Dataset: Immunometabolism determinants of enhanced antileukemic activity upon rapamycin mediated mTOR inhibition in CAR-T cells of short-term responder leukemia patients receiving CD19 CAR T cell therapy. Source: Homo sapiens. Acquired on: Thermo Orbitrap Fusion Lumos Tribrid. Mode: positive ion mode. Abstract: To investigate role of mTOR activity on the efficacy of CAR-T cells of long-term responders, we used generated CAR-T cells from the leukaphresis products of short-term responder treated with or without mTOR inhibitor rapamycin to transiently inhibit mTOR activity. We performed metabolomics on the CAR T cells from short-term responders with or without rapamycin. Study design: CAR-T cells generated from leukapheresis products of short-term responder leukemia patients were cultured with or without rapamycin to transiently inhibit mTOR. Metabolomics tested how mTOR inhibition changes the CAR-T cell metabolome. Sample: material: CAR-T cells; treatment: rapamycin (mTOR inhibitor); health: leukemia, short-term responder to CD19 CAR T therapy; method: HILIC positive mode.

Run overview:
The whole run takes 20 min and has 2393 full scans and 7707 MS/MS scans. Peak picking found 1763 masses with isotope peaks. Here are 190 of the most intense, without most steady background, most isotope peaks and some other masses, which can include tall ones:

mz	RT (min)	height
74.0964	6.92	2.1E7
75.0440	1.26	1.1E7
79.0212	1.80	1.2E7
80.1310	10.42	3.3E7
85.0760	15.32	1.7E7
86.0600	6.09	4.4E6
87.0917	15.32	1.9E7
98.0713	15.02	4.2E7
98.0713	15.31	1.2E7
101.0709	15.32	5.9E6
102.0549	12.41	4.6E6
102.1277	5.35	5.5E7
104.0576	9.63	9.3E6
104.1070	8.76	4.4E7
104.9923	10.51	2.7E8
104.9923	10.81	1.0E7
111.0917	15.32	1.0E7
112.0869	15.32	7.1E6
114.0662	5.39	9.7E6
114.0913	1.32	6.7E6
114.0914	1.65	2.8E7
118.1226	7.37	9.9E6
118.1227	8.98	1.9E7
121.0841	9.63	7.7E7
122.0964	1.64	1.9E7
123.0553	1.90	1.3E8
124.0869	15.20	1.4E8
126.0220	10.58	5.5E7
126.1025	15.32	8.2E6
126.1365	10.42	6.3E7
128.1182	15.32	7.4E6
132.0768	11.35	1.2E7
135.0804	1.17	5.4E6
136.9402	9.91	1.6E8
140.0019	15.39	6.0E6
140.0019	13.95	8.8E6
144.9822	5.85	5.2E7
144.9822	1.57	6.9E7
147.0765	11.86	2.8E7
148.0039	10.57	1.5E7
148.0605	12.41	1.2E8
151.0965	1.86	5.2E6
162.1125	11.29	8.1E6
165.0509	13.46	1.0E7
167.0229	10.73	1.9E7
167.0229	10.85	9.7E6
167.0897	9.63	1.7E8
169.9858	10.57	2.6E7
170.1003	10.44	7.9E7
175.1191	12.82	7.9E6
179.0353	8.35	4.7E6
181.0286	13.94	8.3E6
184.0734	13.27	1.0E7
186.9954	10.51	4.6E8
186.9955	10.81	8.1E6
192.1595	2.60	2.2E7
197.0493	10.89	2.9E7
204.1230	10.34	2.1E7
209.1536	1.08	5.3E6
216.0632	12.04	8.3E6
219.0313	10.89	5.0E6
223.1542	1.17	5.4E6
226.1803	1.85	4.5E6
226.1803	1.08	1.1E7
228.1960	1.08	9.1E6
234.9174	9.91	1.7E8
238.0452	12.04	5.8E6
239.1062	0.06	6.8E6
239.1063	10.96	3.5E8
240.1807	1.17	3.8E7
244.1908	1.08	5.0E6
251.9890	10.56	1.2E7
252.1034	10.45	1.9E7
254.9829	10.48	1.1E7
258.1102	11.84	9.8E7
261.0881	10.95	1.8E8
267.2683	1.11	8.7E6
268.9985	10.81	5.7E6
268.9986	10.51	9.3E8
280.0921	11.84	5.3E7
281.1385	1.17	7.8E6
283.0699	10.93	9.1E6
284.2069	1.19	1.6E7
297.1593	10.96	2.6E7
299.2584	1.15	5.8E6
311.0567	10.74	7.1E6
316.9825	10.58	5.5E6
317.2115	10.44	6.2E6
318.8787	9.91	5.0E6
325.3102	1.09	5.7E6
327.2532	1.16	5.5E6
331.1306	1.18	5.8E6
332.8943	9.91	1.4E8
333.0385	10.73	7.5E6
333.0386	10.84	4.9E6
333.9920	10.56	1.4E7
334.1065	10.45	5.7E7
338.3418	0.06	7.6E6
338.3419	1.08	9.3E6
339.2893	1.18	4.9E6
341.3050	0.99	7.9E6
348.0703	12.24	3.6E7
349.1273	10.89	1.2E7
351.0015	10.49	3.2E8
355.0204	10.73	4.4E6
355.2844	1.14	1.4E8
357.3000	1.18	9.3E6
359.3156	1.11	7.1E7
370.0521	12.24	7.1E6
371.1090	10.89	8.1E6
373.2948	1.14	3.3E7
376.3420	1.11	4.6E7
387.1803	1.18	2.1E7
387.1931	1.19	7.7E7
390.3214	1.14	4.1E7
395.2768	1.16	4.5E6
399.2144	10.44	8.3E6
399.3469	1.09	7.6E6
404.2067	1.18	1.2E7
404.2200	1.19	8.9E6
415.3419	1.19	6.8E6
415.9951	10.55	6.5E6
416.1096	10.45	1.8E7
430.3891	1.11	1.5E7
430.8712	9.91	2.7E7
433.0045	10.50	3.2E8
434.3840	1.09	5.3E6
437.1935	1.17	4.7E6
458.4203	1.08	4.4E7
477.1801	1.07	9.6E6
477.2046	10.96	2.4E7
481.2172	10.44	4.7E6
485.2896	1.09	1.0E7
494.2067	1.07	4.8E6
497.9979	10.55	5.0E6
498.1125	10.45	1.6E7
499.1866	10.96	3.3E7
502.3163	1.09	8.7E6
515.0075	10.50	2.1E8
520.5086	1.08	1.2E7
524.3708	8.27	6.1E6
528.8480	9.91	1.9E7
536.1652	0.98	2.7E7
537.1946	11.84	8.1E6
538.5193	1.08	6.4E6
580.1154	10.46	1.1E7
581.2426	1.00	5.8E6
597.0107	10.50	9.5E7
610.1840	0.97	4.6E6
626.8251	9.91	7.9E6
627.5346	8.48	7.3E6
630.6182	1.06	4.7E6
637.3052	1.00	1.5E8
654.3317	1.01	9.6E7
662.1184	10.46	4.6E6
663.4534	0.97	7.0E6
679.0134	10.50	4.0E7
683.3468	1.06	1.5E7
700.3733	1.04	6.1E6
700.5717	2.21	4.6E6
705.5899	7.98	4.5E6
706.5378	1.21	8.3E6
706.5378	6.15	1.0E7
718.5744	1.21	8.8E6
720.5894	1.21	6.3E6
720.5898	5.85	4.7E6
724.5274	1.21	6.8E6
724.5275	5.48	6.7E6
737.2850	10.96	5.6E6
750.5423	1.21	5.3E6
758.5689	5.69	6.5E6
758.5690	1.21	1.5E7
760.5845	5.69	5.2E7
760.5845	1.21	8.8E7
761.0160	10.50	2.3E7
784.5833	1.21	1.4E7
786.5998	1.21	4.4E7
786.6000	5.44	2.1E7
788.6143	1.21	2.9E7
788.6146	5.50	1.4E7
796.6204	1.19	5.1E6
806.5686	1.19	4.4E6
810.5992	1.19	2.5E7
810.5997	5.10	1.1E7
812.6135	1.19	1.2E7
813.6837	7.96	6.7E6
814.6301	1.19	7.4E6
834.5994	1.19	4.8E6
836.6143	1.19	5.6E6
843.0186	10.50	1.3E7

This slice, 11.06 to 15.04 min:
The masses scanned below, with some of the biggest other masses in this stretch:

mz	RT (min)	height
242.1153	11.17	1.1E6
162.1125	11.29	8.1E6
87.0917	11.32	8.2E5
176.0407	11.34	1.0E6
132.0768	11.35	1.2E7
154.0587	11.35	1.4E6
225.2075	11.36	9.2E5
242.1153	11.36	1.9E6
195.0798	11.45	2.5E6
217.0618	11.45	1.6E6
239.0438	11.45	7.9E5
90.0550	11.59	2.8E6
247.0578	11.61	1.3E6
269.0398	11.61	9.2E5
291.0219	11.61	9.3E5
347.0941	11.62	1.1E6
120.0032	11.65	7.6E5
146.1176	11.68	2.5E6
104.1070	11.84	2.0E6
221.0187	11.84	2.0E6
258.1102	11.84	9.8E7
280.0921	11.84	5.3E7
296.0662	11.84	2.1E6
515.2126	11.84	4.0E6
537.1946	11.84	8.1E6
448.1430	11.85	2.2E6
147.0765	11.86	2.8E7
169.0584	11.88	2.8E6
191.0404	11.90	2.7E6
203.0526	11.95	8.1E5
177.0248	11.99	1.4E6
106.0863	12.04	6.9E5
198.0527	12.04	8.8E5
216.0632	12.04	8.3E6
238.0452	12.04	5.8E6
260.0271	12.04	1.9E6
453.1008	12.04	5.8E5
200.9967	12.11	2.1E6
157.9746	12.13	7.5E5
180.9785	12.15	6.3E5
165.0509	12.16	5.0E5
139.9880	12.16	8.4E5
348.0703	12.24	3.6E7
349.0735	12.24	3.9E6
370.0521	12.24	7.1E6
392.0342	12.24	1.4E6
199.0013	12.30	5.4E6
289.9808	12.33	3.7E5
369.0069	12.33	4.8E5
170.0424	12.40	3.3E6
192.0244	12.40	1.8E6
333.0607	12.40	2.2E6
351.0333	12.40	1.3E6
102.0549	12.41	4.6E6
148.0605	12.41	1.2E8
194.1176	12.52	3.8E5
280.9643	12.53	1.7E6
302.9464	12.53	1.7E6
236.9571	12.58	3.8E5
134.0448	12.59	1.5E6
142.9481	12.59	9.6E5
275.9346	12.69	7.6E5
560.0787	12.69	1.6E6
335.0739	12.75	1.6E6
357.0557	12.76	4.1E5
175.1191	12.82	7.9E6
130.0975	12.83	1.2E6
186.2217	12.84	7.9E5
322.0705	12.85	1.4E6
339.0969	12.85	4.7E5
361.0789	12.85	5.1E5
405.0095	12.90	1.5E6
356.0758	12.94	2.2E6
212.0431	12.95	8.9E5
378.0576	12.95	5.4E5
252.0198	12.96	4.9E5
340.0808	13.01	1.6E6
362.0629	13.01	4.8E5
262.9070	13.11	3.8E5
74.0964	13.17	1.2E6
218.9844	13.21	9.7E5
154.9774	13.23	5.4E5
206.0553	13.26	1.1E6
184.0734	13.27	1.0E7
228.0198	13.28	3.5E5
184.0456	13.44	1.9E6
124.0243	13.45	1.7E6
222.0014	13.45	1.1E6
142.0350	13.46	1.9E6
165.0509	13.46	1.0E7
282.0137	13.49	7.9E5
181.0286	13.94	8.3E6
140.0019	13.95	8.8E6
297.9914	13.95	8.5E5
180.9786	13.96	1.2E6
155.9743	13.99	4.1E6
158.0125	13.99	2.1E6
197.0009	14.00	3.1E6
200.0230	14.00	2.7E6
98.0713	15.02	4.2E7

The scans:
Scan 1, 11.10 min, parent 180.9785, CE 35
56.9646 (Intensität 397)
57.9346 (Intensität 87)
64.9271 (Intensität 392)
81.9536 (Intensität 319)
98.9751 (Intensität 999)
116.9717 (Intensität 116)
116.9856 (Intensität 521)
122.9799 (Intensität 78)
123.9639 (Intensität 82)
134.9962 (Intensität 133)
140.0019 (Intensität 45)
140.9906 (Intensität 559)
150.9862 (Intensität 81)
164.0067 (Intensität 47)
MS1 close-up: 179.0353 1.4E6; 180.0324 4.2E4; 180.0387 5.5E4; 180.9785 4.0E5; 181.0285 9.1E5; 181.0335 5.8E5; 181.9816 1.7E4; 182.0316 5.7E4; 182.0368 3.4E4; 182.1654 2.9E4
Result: Reads as inorganic or metal-containing ion. Confidence 0.80. The spectrum may be mixed.

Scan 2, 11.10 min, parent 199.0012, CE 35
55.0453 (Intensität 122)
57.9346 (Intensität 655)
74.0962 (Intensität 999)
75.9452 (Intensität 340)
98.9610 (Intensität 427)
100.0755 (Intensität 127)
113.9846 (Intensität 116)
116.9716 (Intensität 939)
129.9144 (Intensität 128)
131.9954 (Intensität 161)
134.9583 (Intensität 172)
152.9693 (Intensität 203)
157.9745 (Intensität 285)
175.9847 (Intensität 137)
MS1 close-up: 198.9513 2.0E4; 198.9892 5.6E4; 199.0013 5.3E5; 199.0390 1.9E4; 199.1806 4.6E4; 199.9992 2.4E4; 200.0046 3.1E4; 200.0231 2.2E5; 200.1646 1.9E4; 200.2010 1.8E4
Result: Likely nickel adduct ion: NiC6H9N2O2+. Confidence 0.73.

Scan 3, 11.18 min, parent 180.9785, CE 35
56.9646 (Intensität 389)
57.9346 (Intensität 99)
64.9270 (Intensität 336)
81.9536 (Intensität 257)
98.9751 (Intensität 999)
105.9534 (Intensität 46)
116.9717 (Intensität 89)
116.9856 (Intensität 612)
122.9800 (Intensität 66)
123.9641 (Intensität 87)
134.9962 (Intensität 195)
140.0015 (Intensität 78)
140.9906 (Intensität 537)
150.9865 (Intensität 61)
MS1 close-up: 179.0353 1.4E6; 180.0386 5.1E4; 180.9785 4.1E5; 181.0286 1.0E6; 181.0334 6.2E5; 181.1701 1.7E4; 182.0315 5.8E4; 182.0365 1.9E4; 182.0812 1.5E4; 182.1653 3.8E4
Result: Reads as inorganic or metal-containing ion. Confidence 0.80. The spectrum may be mixed.

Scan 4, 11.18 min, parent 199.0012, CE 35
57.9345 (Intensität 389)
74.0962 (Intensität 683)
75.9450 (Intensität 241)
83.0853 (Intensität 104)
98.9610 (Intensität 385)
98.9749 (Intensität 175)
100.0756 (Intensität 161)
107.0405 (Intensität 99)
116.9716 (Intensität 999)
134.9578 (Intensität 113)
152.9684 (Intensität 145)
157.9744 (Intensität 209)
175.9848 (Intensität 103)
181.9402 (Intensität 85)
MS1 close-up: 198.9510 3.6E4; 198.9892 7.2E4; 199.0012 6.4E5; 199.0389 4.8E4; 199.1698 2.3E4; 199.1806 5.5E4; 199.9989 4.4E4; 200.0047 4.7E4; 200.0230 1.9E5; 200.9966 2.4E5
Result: Reads as inorganic or metal-containing ion. Confidence 0.80.

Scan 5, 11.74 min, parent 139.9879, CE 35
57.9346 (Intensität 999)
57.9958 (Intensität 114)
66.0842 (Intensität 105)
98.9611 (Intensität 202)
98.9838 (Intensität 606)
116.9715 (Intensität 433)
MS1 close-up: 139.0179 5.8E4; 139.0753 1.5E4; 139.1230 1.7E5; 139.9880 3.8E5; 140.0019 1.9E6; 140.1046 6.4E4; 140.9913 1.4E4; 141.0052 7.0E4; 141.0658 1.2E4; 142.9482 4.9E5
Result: Reads as inorganic or metal-containing ion. Confidence 0.80. The spectrum may be mixed.

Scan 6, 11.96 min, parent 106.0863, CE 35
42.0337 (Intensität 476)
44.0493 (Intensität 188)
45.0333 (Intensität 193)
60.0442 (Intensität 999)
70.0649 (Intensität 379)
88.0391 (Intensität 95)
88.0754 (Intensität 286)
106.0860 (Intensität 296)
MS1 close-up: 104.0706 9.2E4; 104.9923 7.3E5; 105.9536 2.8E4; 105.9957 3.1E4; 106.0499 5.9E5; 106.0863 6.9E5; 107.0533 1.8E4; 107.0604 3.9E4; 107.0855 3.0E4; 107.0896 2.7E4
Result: [M+H]+ of C4H11NO2, probably Diethanolamine, OCCNCCO. Confidence 0.86. The spectrum may be mixed.
Annotated peaks:
  42.0337: C2H4N+
  44.0493: C2H6N+ (loss of C2H6O2)
  45.0333: C2H5O+ (loss of C2H7NO)
  60.0442: C2H6NO+ (loss of C2H6O)
  70.0649: C4H8N+ (loss of 2 H2O)
  88.0754: C4H10NO+ (loss of H2O)
  106.0860: C4H12NO2+ precursor
Structure candidates for C4H11NO2 [M+H]+, most likely first:
  0.86 Diethanolamine, OCCNCCO
  0.14 something else

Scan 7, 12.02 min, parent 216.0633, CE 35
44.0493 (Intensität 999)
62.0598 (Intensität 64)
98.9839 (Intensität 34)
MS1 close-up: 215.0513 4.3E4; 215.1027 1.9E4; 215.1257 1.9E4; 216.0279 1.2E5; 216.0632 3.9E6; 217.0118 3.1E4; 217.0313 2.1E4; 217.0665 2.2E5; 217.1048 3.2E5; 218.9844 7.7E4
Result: [M+H]+ of C5H14NO6P, probably glycerol-3-phosphoethanolamine, NCCOP(=O)(O)OCC(O)CO. Confidence 0.77.
Annotated peaks:
  44.0493: C2H6N+ (loss of C3H9O6P)
  62.0598: C2H8NO+ (loss of C3H7O5P)
Structure candidates for C5H14NO6P [M+H]+, most likely first:
  0.77 glycerol-3-phosphoethanolamine, NCCOP(=O)(O)OCC(O)CO
  0.23 something else

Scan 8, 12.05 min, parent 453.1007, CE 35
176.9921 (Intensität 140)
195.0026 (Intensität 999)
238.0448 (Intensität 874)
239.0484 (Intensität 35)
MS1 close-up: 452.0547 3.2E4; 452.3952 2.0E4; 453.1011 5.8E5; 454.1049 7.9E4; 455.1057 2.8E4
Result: Comes out with scan 7, and together they fit one molecule, C5H14NO6P, as [M+H]+ there and [2M+Na]+ here. So this ion is probably C10H28N2NaO12P2+.
Annotated peaks:
  238.0448: C5H14NNaO6P+

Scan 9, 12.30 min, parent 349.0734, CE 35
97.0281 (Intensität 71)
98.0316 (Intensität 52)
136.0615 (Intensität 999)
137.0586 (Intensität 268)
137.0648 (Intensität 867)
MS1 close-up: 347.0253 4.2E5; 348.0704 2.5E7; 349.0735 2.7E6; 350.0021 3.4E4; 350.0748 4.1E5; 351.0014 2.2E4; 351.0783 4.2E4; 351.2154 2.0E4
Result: Tentatively adenosine 5'-monophosphate, Nc1ncnc2c1ncn2C1OC(COP(=O)(O)O)C(O)C1O (C10H14N5O7P, [M+H]+). The selected precursor is its M+1 isotope peak. Confidence 0.54.

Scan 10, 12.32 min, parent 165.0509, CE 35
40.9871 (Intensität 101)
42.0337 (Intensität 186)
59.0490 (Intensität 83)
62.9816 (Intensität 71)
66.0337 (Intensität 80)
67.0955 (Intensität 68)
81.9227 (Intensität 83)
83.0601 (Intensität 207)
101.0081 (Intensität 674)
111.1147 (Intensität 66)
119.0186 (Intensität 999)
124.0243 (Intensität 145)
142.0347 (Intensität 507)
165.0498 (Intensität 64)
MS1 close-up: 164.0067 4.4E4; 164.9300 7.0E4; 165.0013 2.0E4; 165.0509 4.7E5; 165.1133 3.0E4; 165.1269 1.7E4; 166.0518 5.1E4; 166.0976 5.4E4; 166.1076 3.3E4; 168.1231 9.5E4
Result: Likely magnesium adduct ion: MgC6H9N2O2+. Confidence 0.65.

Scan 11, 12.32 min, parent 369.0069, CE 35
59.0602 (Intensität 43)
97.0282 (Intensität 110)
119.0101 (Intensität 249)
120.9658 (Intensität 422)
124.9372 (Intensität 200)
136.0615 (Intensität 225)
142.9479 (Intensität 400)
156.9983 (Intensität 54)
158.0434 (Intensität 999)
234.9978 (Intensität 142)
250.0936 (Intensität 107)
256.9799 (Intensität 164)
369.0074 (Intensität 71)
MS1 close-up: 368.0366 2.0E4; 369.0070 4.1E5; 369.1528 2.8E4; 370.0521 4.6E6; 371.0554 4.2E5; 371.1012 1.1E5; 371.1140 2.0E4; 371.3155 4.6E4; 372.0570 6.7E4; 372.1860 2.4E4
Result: By mass alone: 136.0615 C5H6N5+, 97.0282 C5H5O2+. Possible markers: 136.0615 (protonated adenine). Formula: undetermined. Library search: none.

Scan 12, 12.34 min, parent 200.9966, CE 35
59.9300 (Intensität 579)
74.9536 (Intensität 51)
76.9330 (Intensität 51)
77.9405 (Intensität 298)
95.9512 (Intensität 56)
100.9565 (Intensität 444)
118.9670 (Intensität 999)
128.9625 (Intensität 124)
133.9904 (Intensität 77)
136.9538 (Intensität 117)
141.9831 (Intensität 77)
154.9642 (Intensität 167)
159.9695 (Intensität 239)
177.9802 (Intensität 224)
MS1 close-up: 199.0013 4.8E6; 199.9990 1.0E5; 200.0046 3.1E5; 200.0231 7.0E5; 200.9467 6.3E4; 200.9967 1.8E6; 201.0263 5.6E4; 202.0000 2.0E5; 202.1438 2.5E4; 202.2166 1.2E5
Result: Reads as inorganic or metal-containing ion. Confidence 0.80.

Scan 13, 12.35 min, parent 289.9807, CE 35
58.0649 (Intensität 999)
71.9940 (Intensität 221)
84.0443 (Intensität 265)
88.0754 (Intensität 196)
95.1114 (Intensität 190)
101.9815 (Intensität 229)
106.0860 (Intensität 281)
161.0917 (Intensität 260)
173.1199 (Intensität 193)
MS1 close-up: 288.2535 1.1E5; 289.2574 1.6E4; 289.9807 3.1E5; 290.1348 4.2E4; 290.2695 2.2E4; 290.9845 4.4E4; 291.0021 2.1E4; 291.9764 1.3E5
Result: By mass alone: 88.0754 C4H10NO+, 84.0443 C4H6NO+, 58.0649 C3H8N+. Possible markers: 84.0443 (glutamate or glutamine fragment). Formula: undetermined. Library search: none.

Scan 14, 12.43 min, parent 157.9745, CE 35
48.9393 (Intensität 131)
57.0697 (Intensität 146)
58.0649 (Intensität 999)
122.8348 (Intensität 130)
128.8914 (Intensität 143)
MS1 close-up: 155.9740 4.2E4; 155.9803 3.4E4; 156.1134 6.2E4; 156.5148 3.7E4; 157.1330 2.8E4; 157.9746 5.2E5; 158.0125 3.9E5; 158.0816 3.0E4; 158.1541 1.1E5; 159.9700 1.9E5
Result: Formula: undetermined. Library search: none.

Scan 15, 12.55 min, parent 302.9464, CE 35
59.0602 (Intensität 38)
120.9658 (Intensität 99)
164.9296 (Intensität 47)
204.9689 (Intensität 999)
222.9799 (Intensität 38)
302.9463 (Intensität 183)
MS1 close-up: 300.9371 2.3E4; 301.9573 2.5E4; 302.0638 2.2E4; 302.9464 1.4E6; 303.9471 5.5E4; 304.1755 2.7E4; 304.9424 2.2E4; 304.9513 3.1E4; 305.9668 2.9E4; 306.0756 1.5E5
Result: Likely salt cluster ion: C3H7O10PNa3+. A better scan would help confirm this. Confidence 0.92.

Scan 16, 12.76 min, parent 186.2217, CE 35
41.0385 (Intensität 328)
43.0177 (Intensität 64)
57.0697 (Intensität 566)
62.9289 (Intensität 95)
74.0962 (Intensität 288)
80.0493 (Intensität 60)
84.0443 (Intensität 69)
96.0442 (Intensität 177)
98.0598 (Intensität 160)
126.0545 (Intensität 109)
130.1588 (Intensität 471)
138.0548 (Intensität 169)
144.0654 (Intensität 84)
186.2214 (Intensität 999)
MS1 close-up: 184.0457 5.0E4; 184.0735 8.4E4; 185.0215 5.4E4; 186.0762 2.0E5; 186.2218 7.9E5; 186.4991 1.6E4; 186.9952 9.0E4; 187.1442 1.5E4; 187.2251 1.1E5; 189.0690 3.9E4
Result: The ion is C12H28N+. Confidence 0.97. Likely class: Organonitrogen compounds. A better scan would help confirm this.
Annotated peaks:
  41.0385: C3H5+
  57.0697: C4H9+ (loss of C8H19N)
  74.0962: C4H12N+ (loss of C8H16)
  130.1588: C8H20N+ (loss of C4H8)
  186.2214: C12H28N+ precursor

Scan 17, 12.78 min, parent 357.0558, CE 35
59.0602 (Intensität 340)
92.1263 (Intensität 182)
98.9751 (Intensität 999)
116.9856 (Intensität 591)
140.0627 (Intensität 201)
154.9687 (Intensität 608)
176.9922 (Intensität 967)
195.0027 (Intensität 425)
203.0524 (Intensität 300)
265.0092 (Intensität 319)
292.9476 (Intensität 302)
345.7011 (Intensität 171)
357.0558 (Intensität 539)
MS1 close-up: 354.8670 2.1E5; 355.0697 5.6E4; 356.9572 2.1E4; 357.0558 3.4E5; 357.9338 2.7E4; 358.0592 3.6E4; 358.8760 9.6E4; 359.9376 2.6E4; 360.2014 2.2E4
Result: Ion formula probably C9H19NaO11P+.

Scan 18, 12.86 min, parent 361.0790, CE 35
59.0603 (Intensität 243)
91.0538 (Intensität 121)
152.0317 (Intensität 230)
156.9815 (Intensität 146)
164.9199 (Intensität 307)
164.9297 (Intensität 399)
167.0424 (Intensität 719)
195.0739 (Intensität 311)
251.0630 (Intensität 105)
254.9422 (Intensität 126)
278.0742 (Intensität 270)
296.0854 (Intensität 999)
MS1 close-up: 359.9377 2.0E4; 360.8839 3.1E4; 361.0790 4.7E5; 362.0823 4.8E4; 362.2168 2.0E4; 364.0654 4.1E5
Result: By mass alone: 91.0538 C7H7+, 59.0603 C2H7N2+. Formula: undetermined. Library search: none.

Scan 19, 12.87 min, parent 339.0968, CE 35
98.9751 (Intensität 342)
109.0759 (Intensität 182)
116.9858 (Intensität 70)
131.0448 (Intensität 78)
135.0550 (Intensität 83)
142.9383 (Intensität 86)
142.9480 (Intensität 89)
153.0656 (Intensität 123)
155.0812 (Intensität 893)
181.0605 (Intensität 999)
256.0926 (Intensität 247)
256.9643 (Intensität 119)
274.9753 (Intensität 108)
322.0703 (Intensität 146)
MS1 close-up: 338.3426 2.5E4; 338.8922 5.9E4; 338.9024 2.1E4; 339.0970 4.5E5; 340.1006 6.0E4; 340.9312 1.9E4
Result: Losses from the precursor: NH3 to 322.0703. By mass alone: 155.0812 C7H11N2O2+, 153.0656 C7H9N2O2+, 109.0759 C6H9N2+. Formula: undetermined. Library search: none.

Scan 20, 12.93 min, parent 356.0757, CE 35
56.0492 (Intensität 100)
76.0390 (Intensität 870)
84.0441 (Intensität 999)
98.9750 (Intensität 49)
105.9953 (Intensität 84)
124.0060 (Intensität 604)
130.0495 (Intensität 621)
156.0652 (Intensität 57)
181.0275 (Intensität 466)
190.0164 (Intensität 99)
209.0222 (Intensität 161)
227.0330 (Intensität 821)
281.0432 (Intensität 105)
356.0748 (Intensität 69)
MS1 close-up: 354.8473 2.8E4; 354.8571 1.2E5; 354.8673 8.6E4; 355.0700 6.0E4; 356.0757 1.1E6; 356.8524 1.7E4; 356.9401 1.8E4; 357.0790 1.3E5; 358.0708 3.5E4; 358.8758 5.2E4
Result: [M+H]+ of C10H17N3O9S; probably Glutathionesulfonic acid, NC(CCC(=O)NC(CS(=O)(=O)O)C(=O)NCC(=O)O)C(=O)O or a near isomer. Confidence 0.75. Likely class: Carboxylic acids and derivatives.
Annotated peaks:
  56.0492: C3H6N+
  76.0390: C2H6NO2+
  84.0441: C4H6NO+
  98.9750: H3O4S+
  105.9953: C2H4NO2S+
  124.0060: C2H6NO3S+
  130.0495: C5H8NO3+
  156.0652: C7H10NO3+
  181.0275: C4H9N2O4S+ (loss of C6H9NO5)
  190.0164: C6H8NO4S+ (loss of C4H10N2O5)
  209.0222: C5H9N2O5S+ (loss of C5H9NO4)
  227.0330: C5H11N2O6S+ (loss of C5H7NO3)
  281.0432: C8H13N2O7S+ (loss of C2H5NO2)
  356.0748: C10H18N3O9S+ precursor

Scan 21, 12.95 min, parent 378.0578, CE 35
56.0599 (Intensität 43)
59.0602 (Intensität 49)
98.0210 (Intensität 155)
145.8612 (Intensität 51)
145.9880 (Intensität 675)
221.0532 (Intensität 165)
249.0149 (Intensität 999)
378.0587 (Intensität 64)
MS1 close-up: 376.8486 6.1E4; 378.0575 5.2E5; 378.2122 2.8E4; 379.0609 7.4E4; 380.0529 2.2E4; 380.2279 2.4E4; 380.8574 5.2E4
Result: Elutes with scan 20, and the two masses fit one molecule, C10H17N3O9S, as [M+H]+ there and [M+Na]+ here. The ion is then C10H17N3NaO9S+.
Annotated peaks:
  59.0602: C2H7N2+
  98.0210: C2H5NNaO2+
  145.9880: C2H5NNaO3S+
  221.0532: C8H10N2NaO4+ (loss of C2H7NO5S)
  249.0149: C5H10N2NaO6S+ (loss of C5H7NO3)
  378.0587: C10H17N3NaO9S+ precursor
Structure candidates for C10H17N3O9S [M+Na]+, most likely first:
  0.42 Glutathionesulfonic acid, NC(CCC(=O)NC(CS(=O)(=O)O)C(=O)NCC(=O)O)C(=O)O
  0.04 NC(CCC(=O)O)C(=O)NC(CS(=O)(=O)O)C(=O)NCC(=O)O (in silico)
  0.54 something else

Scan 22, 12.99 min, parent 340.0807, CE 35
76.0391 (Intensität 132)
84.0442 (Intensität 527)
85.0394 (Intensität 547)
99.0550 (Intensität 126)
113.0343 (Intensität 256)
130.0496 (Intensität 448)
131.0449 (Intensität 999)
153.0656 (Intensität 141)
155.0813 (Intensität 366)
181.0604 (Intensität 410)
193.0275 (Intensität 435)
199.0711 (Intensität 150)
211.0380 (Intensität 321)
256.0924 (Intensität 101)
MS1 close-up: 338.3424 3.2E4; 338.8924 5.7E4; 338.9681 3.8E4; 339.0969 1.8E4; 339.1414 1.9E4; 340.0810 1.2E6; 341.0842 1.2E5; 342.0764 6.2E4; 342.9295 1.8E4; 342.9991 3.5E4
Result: [M+H]+ of C10H17N3O8S; probably NC(CCC(=O)NC(CS(=O)O)C(=O)NCC(=O)O)C(=O)O or a near isomer. Confidence 0.72.
Annotated peaks:
  76.0391: C2H6NO2+
  84.0442: C4H6NO+
  85.0394: C3H5N2O+
  99.0550: C4H7N2O+
  113.0343: C4H5N2O2+
  130.0496: C5H8NO3+
  131.0449: C4H7N2O3+
  153.0656: C7H9N2O2+ (loss of C3H9NO6S)
  155.0813: C7H11N2O2+ (loss of C3H7NO6S)
  181.0604: C8H9N2O3+
  193.0275: C5H9N2O4S+ (loss of C5H9NO4)
  199.0711: C8H11N2O4+ (loss of C2H7NO4S)
  211.0380: C5H11N2O5S+ (loss of C5H7NO3)
  256.0924: C10H14N3O5+

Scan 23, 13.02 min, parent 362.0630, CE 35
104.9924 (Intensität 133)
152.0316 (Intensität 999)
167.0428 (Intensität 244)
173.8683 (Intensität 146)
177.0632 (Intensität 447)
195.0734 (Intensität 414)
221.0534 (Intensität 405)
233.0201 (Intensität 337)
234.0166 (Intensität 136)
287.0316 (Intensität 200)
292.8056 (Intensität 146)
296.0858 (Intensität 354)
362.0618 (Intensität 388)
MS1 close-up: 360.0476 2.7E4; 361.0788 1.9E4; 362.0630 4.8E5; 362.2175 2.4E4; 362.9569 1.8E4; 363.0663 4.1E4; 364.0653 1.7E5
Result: Comes out with scan 22, and together they fit one molecule, C10H17N3O8S, as [M+H]+ there and [M+Na]+ here. [M+Na]+ of C10H17N3O8S; probably NC(CCC(=O)NC(CS(=O)O)C(=O)NCC(=O)O)C(=O)O or a near isomer. Confidence 0.71.
Annotated peaks:
  152.0316: C5H7NNaO3+
  167.0428: C5H8N2NaO3+ (loss of C5H9NO5S)
  177.0632: C7H10N2NaO2+ (loss of C3H7NO6S)
  195.0734: C7H12N2NaO3+ (loss of C3H5NO5S)
  221.0534: C8H10N2NaO4+ (loss of C2H7NO4S)
  233.0201: C5H10N2NaO5S+ (loss of C5H7NO3)
  287.0316: C10H11N2O6S+
  362.0618: C10H17N3NaO8S+ precursor

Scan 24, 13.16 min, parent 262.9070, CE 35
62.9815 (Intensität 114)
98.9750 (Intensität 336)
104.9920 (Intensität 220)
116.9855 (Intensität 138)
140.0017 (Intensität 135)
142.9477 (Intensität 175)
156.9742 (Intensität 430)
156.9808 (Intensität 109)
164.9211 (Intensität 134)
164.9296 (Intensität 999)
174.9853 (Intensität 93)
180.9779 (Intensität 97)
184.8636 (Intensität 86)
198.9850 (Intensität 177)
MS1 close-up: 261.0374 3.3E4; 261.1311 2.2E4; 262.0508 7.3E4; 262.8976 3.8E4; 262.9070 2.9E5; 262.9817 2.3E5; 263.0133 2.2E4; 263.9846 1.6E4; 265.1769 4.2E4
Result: Reads as inorganic or metal-containing ion. Confidence 0.80. The spectrum may be mixed.

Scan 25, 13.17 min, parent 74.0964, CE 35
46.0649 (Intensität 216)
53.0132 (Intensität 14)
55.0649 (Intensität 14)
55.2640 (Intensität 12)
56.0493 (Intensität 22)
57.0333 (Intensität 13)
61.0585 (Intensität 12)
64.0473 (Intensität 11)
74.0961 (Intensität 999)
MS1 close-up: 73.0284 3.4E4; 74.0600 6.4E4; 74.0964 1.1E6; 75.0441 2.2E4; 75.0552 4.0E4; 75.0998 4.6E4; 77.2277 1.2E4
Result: The ion is C4H12N+. Confidence 1.00. Likely class: Organonitrogen compounds. Possibly formed in the source.
Annotated peaks:
  46.0649: C2H8N+ (loss of C2H4)
  74.0961: C4H12N+ precursor

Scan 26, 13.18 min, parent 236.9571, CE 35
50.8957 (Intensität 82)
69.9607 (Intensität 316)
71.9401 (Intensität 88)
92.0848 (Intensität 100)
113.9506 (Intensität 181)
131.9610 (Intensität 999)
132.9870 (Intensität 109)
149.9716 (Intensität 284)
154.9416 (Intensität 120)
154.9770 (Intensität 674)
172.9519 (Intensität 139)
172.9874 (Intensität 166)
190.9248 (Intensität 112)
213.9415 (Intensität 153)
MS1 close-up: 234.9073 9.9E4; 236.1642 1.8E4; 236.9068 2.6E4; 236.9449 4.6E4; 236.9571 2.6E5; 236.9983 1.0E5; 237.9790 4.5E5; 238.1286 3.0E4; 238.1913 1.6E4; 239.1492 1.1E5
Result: Reads as inorganic or metal-containing ion. Confidence 0.80.

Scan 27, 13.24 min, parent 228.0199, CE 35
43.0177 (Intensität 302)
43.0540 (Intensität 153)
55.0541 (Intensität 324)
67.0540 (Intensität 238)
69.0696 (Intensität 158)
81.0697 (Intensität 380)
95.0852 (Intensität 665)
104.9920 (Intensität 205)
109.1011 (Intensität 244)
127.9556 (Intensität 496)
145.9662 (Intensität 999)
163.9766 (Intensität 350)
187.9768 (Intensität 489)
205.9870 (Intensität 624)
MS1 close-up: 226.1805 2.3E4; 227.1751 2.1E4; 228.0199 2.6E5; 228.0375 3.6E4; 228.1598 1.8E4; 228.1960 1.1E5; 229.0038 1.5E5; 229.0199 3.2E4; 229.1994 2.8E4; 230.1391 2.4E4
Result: Formula: undetermined. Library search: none.

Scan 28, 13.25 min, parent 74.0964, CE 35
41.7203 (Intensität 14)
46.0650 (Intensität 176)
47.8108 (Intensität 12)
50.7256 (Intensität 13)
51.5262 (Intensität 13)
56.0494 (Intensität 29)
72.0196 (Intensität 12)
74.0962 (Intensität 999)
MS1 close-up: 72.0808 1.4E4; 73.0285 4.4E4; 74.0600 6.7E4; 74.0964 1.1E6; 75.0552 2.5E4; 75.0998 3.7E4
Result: The ion is C4H12N+. Possibly formed in the source. Confidence 1.00.
Annotated peaks:
  46.0650: C2H8N+ (loss of C2H4)
  74.0962: C4H12N+ precursor

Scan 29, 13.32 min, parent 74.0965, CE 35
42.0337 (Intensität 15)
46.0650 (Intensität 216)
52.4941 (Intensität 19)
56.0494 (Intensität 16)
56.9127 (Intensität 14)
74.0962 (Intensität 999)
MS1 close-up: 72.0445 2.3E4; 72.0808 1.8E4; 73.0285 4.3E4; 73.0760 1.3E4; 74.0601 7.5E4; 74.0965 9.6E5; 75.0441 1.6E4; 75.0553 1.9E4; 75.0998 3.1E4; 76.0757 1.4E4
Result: The ion is C4H12N+. Possibly formed in the source. Confidence 1.00.
Annotated peaks:
  46.0650: C2H8N+ (loss of C2H4)
  74.0962: C4H12N+ precursor

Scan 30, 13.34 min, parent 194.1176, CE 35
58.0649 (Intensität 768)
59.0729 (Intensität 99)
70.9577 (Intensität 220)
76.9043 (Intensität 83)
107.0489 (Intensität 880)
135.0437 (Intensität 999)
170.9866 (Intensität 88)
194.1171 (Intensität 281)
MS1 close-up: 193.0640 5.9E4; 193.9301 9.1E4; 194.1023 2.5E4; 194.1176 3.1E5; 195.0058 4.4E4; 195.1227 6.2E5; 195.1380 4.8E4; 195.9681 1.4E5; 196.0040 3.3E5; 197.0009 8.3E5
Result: Losses from the precursor: C3H9N to 135.0437. By mass alone: 107.0489 C7H7O+, 58.0649 C3H8N+. Formula: undetermined. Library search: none.

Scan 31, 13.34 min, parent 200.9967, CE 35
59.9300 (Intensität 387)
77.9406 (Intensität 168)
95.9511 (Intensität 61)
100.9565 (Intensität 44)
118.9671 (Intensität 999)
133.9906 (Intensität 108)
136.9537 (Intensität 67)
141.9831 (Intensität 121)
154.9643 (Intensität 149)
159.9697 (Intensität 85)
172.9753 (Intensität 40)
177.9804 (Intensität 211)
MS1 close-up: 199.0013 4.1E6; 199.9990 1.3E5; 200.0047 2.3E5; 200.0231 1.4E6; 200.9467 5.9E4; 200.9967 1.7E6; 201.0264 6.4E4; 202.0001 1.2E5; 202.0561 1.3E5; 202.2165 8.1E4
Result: Reads as inorganic or metal-containing ion. Confidence 0.80.

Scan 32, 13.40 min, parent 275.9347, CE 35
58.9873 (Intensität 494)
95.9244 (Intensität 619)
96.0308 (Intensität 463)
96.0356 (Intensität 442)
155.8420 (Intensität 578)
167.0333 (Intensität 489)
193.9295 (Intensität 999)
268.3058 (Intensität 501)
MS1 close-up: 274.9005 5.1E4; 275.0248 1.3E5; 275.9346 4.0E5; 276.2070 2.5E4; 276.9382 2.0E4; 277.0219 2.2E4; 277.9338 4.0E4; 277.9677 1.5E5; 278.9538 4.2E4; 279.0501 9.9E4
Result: Reads as inorganic or metal-containing ion. A better scan would help confirm this. Confidence 0.78.

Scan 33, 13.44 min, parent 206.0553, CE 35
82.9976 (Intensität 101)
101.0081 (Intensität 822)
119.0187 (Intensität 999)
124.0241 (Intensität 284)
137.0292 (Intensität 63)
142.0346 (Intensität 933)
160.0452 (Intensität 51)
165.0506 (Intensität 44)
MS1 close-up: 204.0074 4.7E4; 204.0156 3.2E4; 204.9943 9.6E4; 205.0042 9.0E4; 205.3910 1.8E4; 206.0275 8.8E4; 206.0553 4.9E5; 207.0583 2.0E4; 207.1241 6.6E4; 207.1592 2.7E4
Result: Ion formula probably C5H14NNaO4P+.

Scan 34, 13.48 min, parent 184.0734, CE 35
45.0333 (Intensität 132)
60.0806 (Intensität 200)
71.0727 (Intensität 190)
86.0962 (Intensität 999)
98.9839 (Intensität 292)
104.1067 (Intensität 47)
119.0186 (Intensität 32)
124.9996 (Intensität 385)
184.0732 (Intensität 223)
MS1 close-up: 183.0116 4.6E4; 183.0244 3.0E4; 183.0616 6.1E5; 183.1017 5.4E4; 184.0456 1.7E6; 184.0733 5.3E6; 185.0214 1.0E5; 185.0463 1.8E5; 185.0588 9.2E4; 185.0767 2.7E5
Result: The ion is C5H15NO4P+. Confidence 1.00.
Annotated peaks:
  45.0333: C2H5O+ (loss of C3H10NO3P)
  60.0806: C3H10N+ (loss of C2H5O4P)
  86.0962: C5H12N+ (loss of H3PO4)
  98.9839: H4O4P+ (loss of C5H11N)
  104.1067: C5H14NO+ (loss of HPO3)
  124.9996: C2H6O4P+ (loss of C3H9N)
  184.0732: C5H15NO4P+ precursor

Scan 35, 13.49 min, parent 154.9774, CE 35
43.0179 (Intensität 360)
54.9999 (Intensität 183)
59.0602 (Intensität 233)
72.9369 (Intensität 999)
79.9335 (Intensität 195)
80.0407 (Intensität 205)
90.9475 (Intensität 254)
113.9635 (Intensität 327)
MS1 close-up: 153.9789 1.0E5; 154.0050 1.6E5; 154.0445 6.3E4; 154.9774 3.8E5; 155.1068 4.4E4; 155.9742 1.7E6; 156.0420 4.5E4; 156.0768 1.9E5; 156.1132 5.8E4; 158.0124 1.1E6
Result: Reads as inorganic or metal-containing ion. Confidence 0.80.

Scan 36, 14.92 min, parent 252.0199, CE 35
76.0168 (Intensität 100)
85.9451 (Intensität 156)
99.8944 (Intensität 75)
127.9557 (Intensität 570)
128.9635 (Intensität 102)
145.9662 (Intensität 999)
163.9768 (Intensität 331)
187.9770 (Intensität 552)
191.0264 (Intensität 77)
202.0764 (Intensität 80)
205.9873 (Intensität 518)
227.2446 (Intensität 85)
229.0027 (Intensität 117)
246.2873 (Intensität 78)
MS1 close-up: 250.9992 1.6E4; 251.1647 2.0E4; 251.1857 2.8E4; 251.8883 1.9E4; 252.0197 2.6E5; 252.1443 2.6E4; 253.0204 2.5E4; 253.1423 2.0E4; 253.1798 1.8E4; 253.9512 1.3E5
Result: Reads as inorganic or metal-containing ion. Confidence 0.80.

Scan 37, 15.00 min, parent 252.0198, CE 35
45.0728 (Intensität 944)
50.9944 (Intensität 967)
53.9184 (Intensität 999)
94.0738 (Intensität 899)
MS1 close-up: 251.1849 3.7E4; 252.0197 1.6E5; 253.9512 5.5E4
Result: Reads as inorganic or metal-containing ion. A better scan would help confirm this. Confidence 0.78.

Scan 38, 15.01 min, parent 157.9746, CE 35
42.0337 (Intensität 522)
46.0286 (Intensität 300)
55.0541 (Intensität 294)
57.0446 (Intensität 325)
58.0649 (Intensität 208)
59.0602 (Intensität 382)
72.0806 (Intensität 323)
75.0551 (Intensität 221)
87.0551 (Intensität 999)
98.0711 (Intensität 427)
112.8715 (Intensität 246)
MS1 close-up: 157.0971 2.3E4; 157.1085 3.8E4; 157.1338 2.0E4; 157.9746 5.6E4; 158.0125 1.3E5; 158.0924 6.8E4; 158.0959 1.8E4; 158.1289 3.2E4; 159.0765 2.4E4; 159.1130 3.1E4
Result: Reads as inorganic or metal-containing ion. A better scan would help confirm this. Confidence 0.78. The spectrum may be mixed.

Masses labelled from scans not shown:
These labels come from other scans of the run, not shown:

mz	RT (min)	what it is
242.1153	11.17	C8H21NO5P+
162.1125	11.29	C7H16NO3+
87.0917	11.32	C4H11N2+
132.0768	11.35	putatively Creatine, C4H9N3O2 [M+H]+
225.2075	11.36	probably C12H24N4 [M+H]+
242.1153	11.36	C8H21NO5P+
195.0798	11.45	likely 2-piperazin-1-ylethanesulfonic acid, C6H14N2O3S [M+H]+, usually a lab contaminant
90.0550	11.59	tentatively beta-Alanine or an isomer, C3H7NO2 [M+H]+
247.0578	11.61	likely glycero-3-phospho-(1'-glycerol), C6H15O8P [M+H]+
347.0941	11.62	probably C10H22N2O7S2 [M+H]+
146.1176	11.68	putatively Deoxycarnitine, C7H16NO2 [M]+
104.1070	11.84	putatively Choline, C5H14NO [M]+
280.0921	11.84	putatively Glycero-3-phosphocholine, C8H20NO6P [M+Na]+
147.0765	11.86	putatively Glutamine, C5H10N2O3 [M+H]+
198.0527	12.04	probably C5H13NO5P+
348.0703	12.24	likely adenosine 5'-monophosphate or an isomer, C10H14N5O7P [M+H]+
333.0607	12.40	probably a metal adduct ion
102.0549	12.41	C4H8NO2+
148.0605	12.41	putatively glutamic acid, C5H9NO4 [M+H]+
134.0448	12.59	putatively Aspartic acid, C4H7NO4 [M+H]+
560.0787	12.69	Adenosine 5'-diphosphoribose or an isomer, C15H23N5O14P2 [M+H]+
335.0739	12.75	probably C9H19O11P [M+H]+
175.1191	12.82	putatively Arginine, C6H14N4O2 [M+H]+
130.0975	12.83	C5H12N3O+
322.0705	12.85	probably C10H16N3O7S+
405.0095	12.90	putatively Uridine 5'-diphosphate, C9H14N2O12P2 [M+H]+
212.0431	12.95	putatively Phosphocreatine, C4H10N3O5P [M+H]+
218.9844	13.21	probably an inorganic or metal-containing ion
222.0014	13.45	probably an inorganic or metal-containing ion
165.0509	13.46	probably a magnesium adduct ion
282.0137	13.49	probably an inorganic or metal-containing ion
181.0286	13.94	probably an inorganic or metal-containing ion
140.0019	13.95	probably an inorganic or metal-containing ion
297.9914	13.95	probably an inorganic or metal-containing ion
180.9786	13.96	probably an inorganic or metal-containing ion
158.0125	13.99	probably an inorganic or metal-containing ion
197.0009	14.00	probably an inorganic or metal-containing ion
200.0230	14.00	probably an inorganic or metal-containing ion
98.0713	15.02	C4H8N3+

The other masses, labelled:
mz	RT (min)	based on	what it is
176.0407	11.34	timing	probably [M+2Na-H]+ of the molecule that gives 132.0768 (putatively Creatine)
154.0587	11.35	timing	probably [M+Na]+ of the molecule that gives 132.0768 (putatively Creatine)
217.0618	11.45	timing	probably [M+Na]+ of the molecule that gives 195.0798 (likely 2-piperazin-1-ylethanesulfonic acid), usually a lab contaminant
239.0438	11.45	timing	probably [M+2Na-H]+ of the molecule that gives 195.0798 (likely 2-piperazin-1-ylethanesulfonic acid), usually a lab contaminant
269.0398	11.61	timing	probably [M+Na]+ of the molecule that gives 247.0578 (likely glycero-3-phospho-(1'-glycerol))
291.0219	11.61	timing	probably [M+2Na-H]+ of the molecule that gives 247.0578 (likely glycero-3-phospho-(1'-glycerol))
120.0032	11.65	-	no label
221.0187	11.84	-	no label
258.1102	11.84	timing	probably [M+H]+ of the molecule that gives 280.0921 (putatively Glycero-3-phosphocholine)
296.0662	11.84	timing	probably [M+K]+ of the molecule that gives 280.0921 (putatively Glycero-3-phosphocholine)
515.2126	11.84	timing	probably [2M+H]+ of the molecule that gives 280.0921 (putatively Glycero-3-phosphocholine)
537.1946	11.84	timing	probably [2M+Na]+ of the molecule that gives 280.0921 (putatively Glycero-3-phosphocholine)
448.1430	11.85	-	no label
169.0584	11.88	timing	probably [M+Na]+ of the molecule that gives 147.0765 (putatively Glutamine)
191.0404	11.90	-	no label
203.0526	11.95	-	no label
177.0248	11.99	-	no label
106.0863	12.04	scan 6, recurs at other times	likely Diethanolamine, C4H11NO2 [M+H]+ (the spectrum may be mixed), usually a lab contaminant (perhaps background, or a peak's tail)
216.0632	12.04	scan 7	likely glycerol-3-phosphoethanolamine, C5H14NO6P [M+H]+
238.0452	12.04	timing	probably [M+Na]+ of the molecule that gives 216.0632 (likely glycerol-3-phosphoethanolamine)
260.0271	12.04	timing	probably [M+2Na-H]+ of the molecule that gives 216.0632 (likely glycerol-3-phosphoethanolamine)
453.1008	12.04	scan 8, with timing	probably [2M+Na]+ of the molecule that gives 216.0632 (likely glycerol-3-phosphoethanolamine)
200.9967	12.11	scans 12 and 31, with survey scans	probably an isotope peak of 199.0013
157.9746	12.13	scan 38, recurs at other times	probably an inorganic or metal-containing ion (perhaps background, or a peak's tail)
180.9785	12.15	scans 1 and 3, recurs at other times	probably an inorganic or metal-containing ion (perhaps background, or a peak's tail)
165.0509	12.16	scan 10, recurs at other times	probably a magnesium adduct ion (perhaps background, or a peak's tail)
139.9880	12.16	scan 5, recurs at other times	probably an inorganic or metal-containing ion (perhaps background, or a peak's tail)
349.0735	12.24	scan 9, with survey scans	probably an isotope peak of 348.0703
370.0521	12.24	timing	probably [M+Na]+ of the molecule that gives 348.0703 (likely adenosine 5'-monophosphate or an isomer)
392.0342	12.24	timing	probably [M+2Na-H]+ of the molecule that gives 348.0703 (likely adenosine 5'-monophosphate or an isomer)
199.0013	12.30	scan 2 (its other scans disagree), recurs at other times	probably a nickel adduct ion (perhaps background, or a peak's tail)
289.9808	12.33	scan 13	no label
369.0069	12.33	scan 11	no label
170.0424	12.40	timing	probably [M+Na]+ of the molecule that gives 148.0605 (putatively glutamic acid)
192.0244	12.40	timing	probably [M+2Na-H]+ of the molecule that gives 148.0605 (putatively glutamic acid)
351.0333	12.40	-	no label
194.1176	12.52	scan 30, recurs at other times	no label (perhaps background, or a peak's tail)
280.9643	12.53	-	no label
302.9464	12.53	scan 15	probably a salt cluster ion
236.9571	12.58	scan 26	probably an inorganic or metal-containing ion
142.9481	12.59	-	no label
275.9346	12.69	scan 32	probably an inorganic or metal-containing ion
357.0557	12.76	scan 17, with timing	probably [M+Na]+ of the molecule that gives 335.0739 (C9H19O11P)
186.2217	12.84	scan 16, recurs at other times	probably C12H28N+ (perhaps background, or a peak's tail)
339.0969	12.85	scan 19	no label
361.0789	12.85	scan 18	no label
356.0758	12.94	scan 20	likely Glutathionesulfonic acid or an isomer, C10H17N3O9S [M+H]+
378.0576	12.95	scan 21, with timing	probably [M+Na]+ of the molecule that gives 356.0758 (likely Glutathionesulfonic acid or an isomer)
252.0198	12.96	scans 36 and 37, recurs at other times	probably an inorganic or metal-containing ion (perhaps background, or a peak's tail)
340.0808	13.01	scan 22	likely NC(CCC(=O)NC(CS(=O)O)C(=O)NCC(=O)O)C(=O)O or an isomer, C10H17N3O8S [M+H]+
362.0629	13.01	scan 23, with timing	probably [M+Na]+ of the molecule that gives 340.0808 (likely NC(CCC(=O)NC(CS(=O)O)C(=O)NCC(=O)O)C(=O)O or an isomer)
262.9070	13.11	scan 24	probably an inorganic or metal-containing ion
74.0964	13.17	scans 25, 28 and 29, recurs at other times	C4H12N+ (perhaps background, or a peak's tail)
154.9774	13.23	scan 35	probably an inorganic or metal-containing ion
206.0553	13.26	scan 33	tentatively C5H14NNaO4P+
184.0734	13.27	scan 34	C5H15NO4P+
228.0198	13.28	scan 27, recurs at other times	no label (perhaps background, or a peak's tail)
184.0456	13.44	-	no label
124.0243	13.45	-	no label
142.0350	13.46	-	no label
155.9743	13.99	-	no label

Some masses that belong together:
- At 11.35 min, 3 masses probably come from one molecule, putatively Creatine (C4H9N3O2): 132.0768 [M+H]+, 154.0587 [M+Na]+ and 176.0407 [M+2Na-H]+.
- At 11.45 min, 3 masses probably come from one molecule, likely 2-piperazin-1-ylethanesulfonic acid (C6H14N2O3S), usually a lab contaminant: 195.0798 [M+H]+, 217.0618 [M+Na]+ and 239.0438 [M+2Na-H]+.
- At 11.61 min, 3 masses probably come from one molecule, likely glycero-3-phospho-(1'-glycerol) (C6H15O8P): 247.0578 [M+H]+, 269.0398 [M+Na]+ and 291.0219 [M+2Na-H]+.
- At 11.84 min, 5 masses probably come from one molecule, putatively Glycero-3-phosphocholine (C8H20NO6P): 280.0921 [M+Na]+, 258.1102 [M+H]+, 296.0662 [M+K]+, 515.2126 [2M+H]+ and 537.1946 [2M+Na]+.
- At 11.86 min, 2 masses probably come from one molecule, putatively Glutamine (C5H10N2O3): 147.0765 [M+H]+ and 169.0584 [M+Na]+.
- At 12.04 min, 4 masses probably come from one molecule, likely glycerol-3-phosphoethanolamine (C5H14NO6P): 216.0632 [M+H]+, 238.0452 [M+Na]+, 260.0271 [M+2Na-H]+ and 453.1008 [2M+Na]+.
- At 12.24 min, 3 masses probably come from one molecule, likely adenosine 5'-monophosphate or an isomer (C10H14N5O7P): 348.0703 [M+H]+, 370.0521 [M+Na]+ and 392.0342 [M+2Na-H]+.
- At 12.41 min, 3 masses probably come from one molecule, putatively glutamic acid (C5H9NO4): 148.0605 [M+H]+, 170.0424 [M+Na]+ and 192.0244 [M+2Na-H]+.
- At 12.75 min, 2 masses probably come from one molecule, C9H19O11P: 335.0739 [M+H]+ and 357.0557 [M+Na]+.
- At 12.94 min, 2 masses probably come from one molecule, likely Glutathionesulfonic acid or an isomer (C10H17N3O9S): 356.0758 [M+H]+ and 378.0576 [M+Na]+.
- At 13.01 min, 2 masses probably come from one molecule, likely NC(CCC(=O)NC(CS(=O)O)C(=O)NCC(=O)O)C(=O)O or an isomer (C10H17N3O8S): 340.0808 [M+H]+ and 362.0629 [M+Na]+.